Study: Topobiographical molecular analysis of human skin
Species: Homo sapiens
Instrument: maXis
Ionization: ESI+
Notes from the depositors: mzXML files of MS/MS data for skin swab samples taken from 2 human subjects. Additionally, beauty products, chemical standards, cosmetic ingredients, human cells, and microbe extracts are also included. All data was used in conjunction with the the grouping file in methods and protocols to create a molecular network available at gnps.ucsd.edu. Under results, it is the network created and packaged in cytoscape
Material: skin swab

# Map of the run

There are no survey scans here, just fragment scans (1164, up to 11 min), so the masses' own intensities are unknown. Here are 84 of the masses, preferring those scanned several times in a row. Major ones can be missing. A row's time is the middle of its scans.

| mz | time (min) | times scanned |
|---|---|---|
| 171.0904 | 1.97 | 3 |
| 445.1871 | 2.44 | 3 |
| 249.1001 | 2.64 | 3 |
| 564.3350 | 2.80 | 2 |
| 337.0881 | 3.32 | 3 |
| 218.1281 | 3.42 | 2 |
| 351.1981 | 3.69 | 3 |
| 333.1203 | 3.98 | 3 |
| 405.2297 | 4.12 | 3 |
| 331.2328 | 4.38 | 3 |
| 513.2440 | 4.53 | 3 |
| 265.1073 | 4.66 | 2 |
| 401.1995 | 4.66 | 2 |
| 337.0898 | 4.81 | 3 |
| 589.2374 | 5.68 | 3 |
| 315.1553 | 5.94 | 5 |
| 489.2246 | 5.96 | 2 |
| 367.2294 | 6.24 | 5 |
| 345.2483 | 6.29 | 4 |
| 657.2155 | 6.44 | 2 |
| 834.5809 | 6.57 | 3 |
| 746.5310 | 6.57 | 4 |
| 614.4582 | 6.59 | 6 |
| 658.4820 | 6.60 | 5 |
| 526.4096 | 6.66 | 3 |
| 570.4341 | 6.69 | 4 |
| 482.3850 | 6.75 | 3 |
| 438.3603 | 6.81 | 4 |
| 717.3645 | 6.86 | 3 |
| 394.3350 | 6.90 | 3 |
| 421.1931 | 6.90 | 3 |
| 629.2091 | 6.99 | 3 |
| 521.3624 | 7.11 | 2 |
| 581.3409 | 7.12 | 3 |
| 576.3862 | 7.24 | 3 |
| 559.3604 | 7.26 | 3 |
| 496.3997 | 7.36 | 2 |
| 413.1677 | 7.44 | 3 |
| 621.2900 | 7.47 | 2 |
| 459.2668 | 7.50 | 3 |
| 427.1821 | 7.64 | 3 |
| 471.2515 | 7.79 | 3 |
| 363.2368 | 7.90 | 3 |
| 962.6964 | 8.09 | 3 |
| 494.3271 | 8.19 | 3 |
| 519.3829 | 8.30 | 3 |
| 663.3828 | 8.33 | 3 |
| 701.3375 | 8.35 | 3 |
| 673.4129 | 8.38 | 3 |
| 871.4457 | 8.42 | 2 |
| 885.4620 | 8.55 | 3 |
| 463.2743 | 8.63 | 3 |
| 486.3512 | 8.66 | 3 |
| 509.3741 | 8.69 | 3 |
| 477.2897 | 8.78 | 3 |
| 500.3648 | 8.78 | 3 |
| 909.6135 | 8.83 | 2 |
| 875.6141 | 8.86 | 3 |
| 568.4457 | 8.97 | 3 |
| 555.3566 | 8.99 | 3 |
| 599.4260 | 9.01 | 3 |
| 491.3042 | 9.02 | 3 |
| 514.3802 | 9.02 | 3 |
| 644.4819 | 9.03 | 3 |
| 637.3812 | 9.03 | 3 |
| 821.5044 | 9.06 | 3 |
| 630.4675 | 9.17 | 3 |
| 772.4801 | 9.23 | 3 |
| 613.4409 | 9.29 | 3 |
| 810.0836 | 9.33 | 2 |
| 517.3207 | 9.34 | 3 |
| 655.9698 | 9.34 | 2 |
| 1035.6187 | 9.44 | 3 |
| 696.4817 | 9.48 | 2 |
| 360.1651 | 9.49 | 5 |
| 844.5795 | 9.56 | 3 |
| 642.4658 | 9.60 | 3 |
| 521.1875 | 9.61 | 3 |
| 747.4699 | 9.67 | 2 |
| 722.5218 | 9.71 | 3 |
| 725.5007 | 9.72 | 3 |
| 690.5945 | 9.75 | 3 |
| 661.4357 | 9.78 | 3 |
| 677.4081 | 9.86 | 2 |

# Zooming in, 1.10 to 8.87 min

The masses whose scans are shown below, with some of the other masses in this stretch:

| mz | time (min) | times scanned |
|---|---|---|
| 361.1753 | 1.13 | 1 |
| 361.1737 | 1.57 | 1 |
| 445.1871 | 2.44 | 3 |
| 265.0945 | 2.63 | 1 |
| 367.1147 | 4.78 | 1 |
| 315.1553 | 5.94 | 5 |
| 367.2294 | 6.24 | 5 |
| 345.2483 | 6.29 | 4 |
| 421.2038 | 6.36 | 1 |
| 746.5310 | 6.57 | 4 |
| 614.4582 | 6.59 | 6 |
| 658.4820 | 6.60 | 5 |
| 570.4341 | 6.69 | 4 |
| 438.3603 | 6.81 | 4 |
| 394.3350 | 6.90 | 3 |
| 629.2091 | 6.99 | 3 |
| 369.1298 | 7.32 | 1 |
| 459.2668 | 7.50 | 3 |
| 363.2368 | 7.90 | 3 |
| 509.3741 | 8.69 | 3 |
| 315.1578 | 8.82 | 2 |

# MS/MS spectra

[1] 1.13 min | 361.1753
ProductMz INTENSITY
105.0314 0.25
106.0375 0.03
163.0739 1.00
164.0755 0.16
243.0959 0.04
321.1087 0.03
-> Tentative composition C19H25N2O5+. This ion alone may not settle the call. (p = 0.55).
Annotated peaks:
- m/z 105.0314 C7H5O+
- m/z 163.0739 C10H11O2+ (C9H14N2O3 lost)
- m/z 243.0959 C10H15N2O5+ (C9H10 lost)

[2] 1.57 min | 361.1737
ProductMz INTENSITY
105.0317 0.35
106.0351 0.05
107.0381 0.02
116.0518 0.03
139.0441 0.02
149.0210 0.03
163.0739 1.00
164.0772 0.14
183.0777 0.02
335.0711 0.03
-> Tentative composition C19H25N2O5+. This ion alone may not settle the call. (p = 0.55).
Annotated peaks:
- m/z 105.0317 C7H5O+
- m/z 163.0739 C10H11O2+ (C9H14N2O3 lost)

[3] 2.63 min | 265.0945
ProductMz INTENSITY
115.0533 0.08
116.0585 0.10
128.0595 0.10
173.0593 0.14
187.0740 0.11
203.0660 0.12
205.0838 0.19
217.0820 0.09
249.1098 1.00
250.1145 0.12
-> Tentative composition C16H13N2O2+. A better scan would help confirm this. Some main peaks are unassigned, so the spectrum may be mixed.

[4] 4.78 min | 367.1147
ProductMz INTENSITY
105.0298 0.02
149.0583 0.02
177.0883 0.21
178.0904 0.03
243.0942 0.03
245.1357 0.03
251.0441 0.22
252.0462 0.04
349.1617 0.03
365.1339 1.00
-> Tentative composition C19H20NaO6+. This ion alone may not settle the call. Some main peaks are unassigned, so the spectrum may be mixed.

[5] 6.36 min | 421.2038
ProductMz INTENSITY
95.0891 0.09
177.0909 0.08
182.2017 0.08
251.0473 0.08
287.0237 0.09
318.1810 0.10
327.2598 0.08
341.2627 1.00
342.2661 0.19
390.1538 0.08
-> Tentative composition C24H26FN4O2+. Some main peaks are unassigned, so the spectrum may be mixed.

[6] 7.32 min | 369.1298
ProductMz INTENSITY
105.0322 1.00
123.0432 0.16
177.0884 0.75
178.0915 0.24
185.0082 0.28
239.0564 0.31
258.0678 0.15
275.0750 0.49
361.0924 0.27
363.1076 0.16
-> Tentative composition C19H22NaO6+. (p = 0.60).
Annotated peaks:
- m/z 123.0432 C7H7O2+
- m/z 185.0082 C7H5O6+ (C12H17Na lost)
- m/z 239.0564 C11H11O6+ (C8H11Na lost)

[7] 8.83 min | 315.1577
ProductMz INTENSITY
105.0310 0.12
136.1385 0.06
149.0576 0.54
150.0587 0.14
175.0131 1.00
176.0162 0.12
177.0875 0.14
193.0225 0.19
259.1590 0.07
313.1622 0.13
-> Tentative composition C19H23O4+. May be an in-source fragment. Some main peaks are unassigned, so the spectrum may be mixed.

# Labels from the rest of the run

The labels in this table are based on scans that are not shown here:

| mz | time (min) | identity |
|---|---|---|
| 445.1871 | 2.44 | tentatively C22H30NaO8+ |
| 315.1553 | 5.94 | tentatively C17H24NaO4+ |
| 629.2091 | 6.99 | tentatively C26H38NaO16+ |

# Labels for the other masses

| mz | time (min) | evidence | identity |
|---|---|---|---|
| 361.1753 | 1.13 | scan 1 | tentatively C19H25N2O5+ |
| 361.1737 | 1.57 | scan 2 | tentatively C19H25N2O5+ |
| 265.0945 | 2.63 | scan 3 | tentatively C16H13N2O2+ (the spectrum may be mixed) |
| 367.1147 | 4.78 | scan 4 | tentatively C19H20NaO6+ (the spectrum may be mixed) |
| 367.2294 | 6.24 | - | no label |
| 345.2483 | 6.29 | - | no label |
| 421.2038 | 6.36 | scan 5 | tentatively C24H26FN4O2+ (the spectrum may be mixed) |
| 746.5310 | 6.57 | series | likely a PEG-type polymer or detergent, in a series with steps of C2H4O |
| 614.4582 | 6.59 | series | likely a PEG-type polymer or detergent, in a series with steps of C2H4O |
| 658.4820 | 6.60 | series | likely a PEG-type polymer or detergent, in a series with steps of C2H4O |
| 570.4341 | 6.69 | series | likely a PEG-type polymer or detergent, in a series with steps of C2H4O |
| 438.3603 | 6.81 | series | likely a PEG-type polymer or detergent, in a series with steps of C2H4O |
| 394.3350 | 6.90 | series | likely a PEG-type polymer or detergent, in a series with steps of C2H4O |
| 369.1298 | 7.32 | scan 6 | tentatively C19H22NaO6+ |
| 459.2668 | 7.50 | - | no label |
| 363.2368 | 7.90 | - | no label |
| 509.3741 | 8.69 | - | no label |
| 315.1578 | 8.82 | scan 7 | tentatively C19H23O4+ (the spectrum may be mixed) |